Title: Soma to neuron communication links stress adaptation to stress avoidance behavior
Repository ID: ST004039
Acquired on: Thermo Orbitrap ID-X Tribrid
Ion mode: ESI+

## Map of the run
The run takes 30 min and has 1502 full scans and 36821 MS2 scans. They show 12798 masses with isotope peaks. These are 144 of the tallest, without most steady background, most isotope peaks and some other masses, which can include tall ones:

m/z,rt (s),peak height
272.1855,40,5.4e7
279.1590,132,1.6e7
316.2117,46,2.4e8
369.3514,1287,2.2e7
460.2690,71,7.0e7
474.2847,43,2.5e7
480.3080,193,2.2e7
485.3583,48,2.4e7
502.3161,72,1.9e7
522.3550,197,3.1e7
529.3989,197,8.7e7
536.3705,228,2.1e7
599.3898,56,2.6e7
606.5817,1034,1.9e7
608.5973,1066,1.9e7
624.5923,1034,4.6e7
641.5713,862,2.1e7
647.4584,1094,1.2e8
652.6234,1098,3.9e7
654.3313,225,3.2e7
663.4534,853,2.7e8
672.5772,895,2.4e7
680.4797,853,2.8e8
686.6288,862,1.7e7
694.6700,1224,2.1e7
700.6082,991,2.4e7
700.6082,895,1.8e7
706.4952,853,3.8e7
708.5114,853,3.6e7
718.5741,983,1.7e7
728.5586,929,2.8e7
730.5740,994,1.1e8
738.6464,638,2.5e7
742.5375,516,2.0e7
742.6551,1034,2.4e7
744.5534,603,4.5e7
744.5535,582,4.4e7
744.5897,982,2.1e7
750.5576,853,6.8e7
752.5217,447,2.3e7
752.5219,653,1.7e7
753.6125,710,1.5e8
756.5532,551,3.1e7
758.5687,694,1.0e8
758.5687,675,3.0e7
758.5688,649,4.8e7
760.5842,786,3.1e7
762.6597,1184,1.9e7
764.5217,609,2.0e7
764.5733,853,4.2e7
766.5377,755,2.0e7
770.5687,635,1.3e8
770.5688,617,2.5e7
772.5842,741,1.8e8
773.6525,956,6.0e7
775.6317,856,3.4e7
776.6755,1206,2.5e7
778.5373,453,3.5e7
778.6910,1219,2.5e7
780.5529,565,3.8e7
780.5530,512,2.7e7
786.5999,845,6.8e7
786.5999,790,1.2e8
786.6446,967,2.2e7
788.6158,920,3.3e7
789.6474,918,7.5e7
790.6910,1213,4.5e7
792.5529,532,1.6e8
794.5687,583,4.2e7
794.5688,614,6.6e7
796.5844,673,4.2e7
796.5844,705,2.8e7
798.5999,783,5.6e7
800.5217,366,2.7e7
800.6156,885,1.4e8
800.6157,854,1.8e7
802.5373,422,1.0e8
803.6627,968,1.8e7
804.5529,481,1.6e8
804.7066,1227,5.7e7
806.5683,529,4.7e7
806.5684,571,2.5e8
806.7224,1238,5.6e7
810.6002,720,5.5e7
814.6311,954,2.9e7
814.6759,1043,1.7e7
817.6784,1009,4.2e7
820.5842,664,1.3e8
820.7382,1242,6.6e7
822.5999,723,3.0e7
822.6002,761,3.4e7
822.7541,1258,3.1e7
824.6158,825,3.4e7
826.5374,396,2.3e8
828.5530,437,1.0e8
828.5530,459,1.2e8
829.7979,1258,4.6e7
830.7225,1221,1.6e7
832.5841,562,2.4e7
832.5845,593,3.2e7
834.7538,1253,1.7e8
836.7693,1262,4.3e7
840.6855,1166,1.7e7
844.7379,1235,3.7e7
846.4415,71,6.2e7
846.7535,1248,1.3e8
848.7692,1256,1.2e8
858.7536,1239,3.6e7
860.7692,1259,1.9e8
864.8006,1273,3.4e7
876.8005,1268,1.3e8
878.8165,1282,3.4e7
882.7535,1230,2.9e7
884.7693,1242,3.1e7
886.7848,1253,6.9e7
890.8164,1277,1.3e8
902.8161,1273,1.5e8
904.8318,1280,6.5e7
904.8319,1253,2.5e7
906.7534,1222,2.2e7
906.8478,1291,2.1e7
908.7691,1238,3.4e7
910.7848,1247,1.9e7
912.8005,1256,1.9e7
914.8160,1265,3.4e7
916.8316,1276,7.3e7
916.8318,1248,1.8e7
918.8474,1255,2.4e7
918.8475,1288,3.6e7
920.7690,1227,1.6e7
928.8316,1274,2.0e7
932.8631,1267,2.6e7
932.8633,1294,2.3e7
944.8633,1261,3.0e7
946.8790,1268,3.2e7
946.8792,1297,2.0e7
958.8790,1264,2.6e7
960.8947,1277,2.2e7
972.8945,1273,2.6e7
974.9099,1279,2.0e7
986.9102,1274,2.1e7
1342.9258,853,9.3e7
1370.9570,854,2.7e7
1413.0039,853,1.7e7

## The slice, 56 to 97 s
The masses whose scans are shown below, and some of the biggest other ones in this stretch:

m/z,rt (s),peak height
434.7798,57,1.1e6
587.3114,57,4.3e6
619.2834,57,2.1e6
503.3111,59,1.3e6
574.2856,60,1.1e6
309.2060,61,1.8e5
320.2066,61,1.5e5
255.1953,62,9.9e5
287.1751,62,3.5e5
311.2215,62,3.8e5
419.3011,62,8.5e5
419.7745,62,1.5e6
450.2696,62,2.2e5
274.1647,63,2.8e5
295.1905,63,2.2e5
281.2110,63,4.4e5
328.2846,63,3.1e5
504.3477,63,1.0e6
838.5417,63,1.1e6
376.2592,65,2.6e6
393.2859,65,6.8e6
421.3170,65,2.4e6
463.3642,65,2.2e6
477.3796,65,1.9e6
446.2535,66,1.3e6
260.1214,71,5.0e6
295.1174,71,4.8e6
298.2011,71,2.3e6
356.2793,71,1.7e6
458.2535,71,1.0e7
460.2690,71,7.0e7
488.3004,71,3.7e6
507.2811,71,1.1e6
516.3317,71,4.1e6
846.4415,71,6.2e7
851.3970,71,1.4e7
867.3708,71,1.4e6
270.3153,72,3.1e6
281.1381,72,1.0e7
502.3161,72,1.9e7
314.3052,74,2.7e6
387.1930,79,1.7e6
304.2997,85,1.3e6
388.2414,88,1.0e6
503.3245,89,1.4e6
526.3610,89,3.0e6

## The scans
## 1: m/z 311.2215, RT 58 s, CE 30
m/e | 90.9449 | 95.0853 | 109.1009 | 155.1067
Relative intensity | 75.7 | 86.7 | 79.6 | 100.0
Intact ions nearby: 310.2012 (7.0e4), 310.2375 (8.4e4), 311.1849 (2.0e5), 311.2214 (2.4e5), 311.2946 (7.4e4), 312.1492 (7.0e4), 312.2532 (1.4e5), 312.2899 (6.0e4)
Ion formula probably C18H31O4+. The spectrum may be mixed.
Peak formulas, by exact mass: 95.0853: C7H11+; 109.1009: C8H13+; 155.1067: C9H15O2+

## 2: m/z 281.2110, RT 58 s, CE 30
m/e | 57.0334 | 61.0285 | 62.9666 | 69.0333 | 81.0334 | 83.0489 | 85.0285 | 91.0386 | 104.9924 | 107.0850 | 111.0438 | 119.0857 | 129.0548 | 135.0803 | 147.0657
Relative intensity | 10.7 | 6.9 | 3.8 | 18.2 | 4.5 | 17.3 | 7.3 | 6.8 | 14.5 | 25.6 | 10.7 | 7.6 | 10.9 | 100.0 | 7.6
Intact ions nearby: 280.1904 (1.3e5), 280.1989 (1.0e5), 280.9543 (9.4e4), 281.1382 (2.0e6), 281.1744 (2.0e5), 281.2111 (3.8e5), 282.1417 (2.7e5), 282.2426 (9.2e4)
Ion formula probably C17H29O3+. The spectrum may be mixed.
Possible structures for C17H28O3 [M+H]+ (probability): Dihydropanaxacol, CCCCCCCC(O)C(O)CC#CC#CC(O)CC 0.12; not listed 0.88
Peak formulas, by exact mass: 57.0334: C3H5O+; 61.0285: C2H5O2+; 69.0333: C4H5O+; 81.0334: C5H5O+; 83.0489: C5H7O+; 85.0285: C4H5O2+; 91.0386: C3H7O3+; 107.0850: C8H11+; 111.0438: C6H7O2+; 119.0857: C9H11+; 129.0548: C6H9O3+; 135.0803: C9H11O+

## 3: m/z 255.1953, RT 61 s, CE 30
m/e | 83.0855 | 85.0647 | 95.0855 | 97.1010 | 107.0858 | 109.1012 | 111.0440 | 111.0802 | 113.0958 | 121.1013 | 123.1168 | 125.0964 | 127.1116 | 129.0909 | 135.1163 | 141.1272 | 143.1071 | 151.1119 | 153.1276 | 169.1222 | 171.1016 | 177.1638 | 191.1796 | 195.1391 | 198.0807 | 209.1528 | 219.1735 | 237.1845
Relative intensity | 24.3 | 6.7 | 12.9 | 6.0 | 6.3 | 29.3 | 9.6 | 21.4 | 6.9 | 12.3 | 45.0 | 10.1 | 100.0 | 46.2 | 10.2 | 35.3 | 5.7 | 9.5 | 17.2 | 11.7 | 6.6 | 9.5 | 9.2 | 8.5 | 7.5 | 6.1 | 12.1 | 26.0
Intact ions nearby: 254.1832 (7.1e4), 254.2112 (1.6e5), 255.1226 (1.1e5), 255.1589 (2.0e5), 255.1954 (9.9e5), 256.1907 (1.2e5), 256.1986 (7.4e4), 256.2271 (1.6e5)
Composition C15H27O3+; not identified further.
Peak formulas, by exact mass: 83.0855: C6H11+; 85.0647: C5H9O+; 95.0855: C7H11+; 97.1010: C7H13+; 107.0858: C8H11+; 109.1012: C8H13+; 111.0440: C6H7O2+; 111.0802: C7H11O+; 113.0958: C7H13O+; 121.1013: C9H13+; 123.1168: C9H15+; 125.0964: C8H13O+; 127.1116: C8H15O+; 129.0909: C7H13O2+; 135.1163: C10H15+; 141.1272: C9H17O+; 143.1071: C8H15O2+; 151.1119: C10H15O+; 153.1276: C10H17O+; 169.1222: C10H17O2+; 171.1016: C9H15O3+; 177.1638: C13H21+; 191.1796: C14H23+; 209.1528: C13H21O2+; 219.1735: C15H23O+; 237.1845: C15H25O2+

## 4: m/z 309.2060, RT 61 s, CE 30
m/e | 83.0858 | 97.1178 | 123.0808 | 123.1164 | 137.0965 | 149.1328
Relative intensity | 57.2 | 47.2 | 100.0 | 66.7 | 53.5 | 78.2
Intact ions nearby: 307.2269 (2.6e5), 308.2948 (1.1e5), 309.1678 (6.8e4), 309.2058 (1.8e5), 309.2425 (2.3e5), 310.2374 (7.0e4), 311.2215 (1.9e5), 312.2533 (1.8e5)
Ion formula probably C18H29O4+. The spectrum may be mixed.
Peak formulas, by exact mass: 83.0858: C6H11+; 123.0808: C8H11O+; 123.1164: C9H15+; 137.0965: C9H13O+; 149.1328: C11H17+

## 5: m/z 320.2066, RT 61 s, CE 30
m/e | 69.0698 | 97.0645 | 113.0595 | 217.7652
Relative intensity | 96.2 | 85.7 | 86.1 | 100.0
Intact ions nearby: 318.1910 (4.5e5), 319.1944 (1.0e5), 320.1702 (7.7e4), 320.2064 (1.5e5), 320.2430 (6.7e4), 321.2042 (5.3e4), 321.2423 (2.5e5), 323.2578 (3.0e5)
Composition C15H30NO6+; not identified further. A better scan would help confirm this.
Peak formulas, by exact mass: 69.0698: C5H9+; 97.0645: C6H9O+; 113.0595: C6H9O2+

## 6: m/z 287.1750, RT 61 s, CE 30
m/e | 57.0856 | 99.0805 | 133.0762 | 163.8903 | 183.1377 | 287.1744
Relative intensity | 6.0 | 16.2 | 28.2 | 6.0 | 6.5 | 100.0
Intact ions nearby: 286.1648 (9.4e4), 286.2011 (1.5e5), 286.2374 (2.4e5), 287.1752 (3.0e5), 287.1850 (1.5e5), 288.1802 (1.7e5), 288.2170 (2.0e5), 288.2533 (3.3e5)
Fragments with one fitting formula: 133.0762 C8H9N2+, 99.0805 C6H11O+.

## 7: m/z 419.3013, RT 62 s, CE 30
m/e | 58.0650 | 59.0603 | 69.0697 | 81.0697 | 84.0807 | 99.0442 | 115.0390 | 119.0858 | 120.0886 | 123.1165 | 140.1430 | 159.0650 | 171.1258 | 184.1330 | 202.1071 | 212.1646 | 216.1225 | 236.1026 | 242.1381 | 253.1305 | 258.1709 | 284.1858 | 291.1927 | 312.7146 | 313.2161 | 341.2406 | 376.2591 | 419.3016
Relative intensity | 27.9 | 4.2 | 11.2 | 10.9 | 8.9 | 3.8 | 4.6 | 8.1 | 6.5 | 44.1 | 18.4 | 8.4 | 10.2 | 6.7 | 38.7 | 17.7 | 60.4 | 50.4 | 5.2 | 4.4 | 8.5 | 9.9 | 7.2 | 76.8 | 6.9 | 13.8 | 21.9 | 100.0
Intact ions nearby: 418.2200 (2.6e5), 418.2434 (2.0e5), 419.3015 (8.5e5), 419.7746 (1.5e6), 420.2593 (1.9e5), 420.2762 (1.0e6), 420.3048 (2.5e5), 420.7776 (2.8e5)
Fragments with one fitting formula: 159.0650 C7H11O4+, 140.1430 C9H18N+, 123.1165 C9H15+, 119.0858 C9H11+, 115.0390 C5H7O3+, 84.0807 C5H10N+, 81.0697 C6H9+, 69.0697 C5H9+, 59.0603 C2H7N2+, 58.0650 C3H8N+. The spectrum may be mixed.

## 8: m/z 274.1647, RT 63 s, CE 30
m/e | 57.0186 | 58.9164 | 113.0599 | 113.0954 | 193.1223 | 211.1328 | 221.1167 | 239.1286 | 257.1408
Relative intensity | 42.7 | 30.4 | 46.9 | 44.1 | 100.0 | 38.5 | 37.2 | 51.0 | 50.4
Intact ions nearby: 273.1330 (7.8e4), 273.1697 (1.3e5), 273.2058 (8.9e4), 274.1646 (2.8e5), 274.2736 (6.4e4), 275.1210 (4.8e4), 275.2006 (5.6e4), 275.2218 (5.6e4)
Likely formula C13H20O5 ([M+NH4]+, ion C13H24NO5+).
Peak formulas, by exact mass: 113.0599: C6H9O2+; 113.0954: C7H13O+; 193.1223: C12H17O2+; 211.1328: C12H19O3+; 221.1167: C13H17O3+

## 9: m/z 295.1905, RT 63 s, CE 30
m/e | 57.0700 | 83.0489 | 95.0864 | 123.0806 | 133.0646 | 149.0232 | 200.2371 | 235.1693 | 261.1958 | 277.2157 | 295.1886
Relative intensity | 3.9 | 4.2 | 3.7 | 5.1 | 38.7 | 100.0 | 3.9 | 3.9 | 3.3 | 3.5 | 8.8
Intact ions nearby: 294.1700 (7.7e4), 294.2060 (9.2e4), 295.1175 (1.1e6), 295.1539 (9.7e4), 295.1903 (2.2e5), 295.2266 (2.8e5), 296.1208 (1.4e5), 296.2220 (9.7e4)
Ion formula probably C17H27O4+. A better scan would help confirm this. The spectrum may be mixed.
Peak formulas, by exact mass: 83.0489: C5H7O+; 123.0806: C8H11O+; 133.0646: C9H9O+; 149.0232: C8H5O3+; 295.1886: C17H27O4+ (precursor)

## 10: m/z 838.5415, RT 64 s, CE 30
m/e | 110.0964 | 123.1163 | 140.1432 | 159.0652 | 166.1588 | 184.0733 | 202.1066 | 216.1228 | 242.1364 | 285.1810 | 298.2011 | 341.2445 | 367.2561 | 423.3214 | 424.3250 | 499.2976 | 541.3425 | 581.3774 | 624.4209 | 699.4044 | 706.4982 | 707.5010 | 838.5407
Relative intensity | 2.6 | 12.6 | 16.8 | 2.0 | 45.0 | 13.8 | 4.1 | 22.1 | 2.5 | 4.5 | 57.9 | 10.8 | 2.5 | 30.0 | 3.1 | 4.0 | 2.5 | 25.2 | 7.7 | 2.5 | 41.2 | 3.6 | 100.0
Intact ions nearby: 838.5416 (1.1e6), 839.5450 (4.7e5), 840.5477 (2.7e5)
Mass differences fit C5H8O4 to 706.4982. Fragments with one fitting formula: 166.1588 C11H20N+, 140.1432 C9H18N+, 123.1163 C9H15+.

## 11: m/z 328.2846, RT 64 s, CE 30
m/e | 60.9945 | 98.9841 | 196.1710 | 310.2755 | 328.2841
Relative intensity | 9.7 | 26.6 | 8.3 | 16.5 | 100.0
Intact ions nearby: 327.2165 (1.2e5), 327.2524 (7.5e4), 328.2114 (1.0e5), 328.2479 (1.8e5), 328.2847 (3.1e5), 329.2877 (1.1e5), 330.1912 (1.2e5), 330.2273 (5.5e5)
Composition C19H38NO3+; not identified further. A better scan would help confirm this.

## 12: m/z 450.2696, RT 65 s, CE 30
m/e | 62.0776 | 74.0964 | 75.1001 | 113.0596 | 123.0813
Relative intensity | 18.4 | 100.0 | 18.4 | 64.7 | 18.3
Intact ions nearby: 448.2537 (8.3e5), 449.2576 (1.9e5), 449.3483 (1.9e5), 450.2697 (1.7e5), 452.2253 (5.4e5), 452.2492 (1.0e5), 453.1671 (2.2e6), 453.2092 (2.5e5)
Candidate ion formulas, none certain: C21H40NO9+ 0.28. Fragments with one fitting formula: 113.0596 C6H9O2+, 74.0964 C4H12N+.

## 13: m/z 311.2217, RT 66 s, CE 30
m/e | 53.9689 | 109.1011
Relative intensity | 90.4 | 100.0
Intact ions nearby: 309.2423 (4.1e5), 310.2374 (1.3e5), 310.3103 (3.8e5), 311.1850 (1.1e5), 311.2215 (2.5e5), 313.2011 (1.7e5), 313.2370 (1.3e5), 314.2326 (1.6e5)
Ion formula probably C18H31O4+. A better scan would help confirm this.
Possible structures for C18H30O4 [M+H]+ (probability): Plymuthipyranone B, CCCCCCCCCC1CC(=O)C(=C(O)CCC)C(=O)O1 0.13; 3-(1-hydroxydecylidene)-6-propyloxane-2,4-dione, CCCCCCCCCC(O)=C1C(=O)CC(CCC)OC1=O 0.04; 6-pentyl-5,15-dioxabicyclo[10.2.1]pentadecane-4,14-dione, CCCCCC1CCCCCC2CC(=O)C(CCC(=O)O1)O2 0.04; not listed 0.79
Peak formulas, by exact mass: 109.1011: C8H13+

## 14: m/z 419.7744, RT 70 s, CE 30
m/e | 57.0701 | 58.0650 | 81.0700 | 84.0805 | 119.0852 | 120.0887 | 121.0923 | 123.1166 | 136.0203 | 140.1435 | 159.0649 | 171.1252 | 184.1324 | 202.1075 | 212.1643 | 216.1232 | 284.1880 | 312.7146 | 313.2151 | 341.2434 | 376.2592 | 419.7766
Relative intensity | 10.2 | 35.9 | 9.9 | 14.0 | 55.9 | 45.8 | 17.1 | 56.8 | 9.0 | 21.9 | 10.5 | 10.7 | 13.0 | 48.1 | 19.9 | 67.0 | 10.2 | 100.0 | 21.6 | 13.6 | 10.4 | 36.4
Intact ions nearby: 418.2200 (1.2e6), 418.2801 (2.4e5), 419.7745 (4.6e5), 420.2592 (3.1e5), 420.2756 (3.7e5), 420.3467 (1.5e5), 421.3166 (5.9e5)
Fragments with one fitting formula: 159.0649 C7H11O4+, 140.1435 C9H18N+, 123.1166 C9H15+, 119.0852 C9H11+, 84.0805 C5H10N+, 81.0700 C6H9+, 58.0650 C3H8N+, 57.0701 C4H9+. The spectrum may be mixed.

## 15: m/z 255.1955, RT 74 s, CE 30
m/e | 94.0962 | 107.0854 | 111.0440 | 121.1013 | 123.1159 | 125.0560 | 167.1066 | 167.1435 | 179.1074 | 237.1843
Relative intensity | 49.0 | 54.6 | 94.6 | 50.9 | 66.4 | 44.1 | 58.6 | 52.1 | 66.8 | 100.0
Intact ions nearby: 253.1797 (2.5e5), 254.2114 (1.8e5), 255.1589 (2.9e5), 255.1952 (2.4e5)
Likely formula C15H26O3 ([M+H]+, ion C15H27O3+).
Possible structures for C15H26O3 [M+H]+ (probability): 4-[(2R)-2-hydroxydecyl]-2-methyl-2H-furan-5-one, CCCCCCCCC(O)CC1=CC(C)OC1=O 0.14; 4-hydroxybut-2-enyl undec-10-enoate, C=CCCCCCCCCC(=O)OCC=CCO 0.05; 5-hexyl-2-hydroxy-2-pentyluran-3-one, CCCCCCC1=CC(=O)C(O)(CCCCC)O1 0.04; not listed 0.77
Peak formulas, by exact mass: 107.0854: C8H11+; 111.0440: C6H7O2+; 121.1013: C9H13+; 123.1159: C9H15+; 167.1066: C10H15O2+; 167.1435: C11H19O+; 237.1843: C15H25O2+

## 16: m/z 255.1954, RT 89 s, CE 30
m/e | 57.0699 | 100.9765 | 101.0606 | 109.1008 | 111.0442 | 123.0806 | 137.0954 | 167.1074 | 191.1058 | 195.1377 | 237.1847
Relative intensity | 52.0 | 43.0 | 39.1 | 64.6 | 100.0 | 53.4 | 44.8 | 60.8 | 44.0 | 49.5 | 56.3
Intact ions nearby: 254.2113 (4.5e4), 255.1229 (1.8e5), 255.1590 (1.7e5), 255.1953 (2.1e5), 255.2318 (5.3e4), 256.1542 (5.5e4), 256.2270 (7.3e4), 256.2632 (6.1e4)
Likely formula C15H26O3 ([M+H]+, ion C15H27O3+). The spectrum may be mixed.
Peak formulas, by exact mass: 57.0699: C4H9+; 109.1008: C8H13+; 111.0442: C6H7O2+; 123.0806: C8H11O+; 137.0954: C9H13O+; 195.1377: C12H19O2+; 237.1847: C15H25O2+

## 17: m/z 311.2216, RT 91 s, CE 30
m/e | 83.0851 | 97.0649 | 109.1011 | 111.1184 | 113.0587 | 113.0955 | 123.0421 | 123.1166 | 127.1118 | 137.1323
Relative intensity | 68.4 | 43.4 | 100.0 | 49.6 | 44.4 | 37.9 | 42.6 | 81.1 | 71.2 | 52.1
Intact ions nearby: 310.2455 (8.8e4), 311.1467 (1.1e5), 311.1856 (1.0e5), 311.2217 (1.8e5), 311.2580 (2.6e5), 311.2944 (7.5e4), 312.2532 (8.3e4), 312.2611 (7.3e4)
Ion formula probably C18H31O4+. The spectrum may be mixed.
Peak formulas, by exact mass: 83.0851: C6H11+; 97.0649: C6H9O+; 109.1011: C8H13+; 113.0587: C6H9O2+; 113.0955: C7H13O+; 123.1166: C9H15+; 127.1118: C8H15O+; 137.1323: C10H17+

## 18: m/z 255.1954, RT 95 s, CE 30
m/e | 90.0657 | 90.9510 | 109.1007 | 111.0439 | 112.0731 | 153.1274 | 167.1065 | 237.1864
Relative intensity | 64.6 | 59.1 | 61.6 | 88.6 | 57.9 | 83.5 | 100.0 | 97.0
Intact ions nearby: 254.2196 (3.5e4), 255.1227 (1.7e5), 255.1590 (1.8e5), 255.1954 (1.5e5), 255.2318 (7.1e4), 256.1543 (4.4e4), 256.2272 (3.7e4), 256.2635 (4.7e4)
Composition C15H27O3+; not identified further.
Peak formulas, by exact mass: 109.1007: C8H13+; 111.0439: C6H7O2+; 153.1274: C10H17O+; 167.1065: C10H15O2+

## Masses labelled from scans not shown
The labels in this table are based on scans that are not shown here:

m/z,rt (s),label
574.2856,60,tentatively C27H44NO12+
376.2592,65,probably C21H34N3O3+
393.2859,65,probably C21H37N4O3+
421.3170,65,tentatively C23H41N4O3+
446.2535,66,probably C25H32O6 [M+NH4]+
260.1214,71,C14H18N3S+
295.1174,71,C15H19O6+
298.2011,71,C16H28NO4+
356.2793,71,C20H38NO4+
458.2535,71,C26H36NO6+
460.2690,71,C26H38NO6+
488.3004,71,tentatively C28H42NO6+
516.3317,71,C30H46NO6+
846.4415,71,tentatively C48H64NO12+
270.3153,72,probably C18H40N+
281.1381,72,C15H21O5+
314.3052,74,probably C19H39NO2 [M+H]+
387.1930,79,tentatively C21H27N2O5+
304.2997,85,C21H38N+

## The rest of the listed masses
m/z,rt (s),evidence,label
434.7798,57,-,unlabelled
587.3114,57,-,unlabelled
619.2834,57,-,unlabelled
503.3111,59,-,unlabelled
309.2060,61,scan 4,tentatively C18H29O4+ (the spectrum may be mixed)
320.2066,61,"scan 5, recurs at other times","probably C15H30NO6+ (perhaps background, or a peak's tail)"
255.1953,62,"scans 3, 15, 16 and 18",probably C15H26O3 [M+H]+
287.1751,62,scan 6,unlabelled
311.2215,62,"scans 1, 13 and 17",tentatively C18H31O4+ (the spectrum may be mixed)
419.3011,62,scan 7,unlabelled
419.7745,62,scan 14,unlabelled
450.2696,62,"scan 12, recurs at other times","unlabelled (perhaps background, or a peak's tail)"
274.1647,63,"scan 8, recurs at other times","probably C13H20O5 [M+NH4]+ (perhaps background, or a peak's tail)"
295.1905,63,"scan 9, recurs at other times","tentatively C17H27O4+ (the spectrum may be mixed) (perhaps background, or a peak's tail)"
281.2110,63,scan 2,tentatively C17H29O3+ (the spectrum may be mixed)
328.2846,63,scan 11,probably C19H38NO3+
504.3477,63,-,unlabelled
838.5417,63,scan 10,unlabelled
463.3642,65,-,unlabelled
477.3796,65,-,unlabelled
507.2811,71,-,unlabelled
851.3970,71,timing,probably [M+Na]+ of the molecule that gives 846.4415 (tentatively C48H60O12)
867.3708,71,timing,probably [M+K]+ of the molecule that gives 846.4415 (tentatively C48H60O12)
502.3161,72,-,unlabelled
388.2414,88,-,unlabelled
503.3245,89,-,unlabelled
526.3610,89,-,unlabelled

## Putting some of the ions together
- At 71 s, 3 masses probably come from one molecule, C48H60O12: 846.4415 [M+NH4]+, 851.3970 [M+Na]+ and 867.3708 [M+K]+.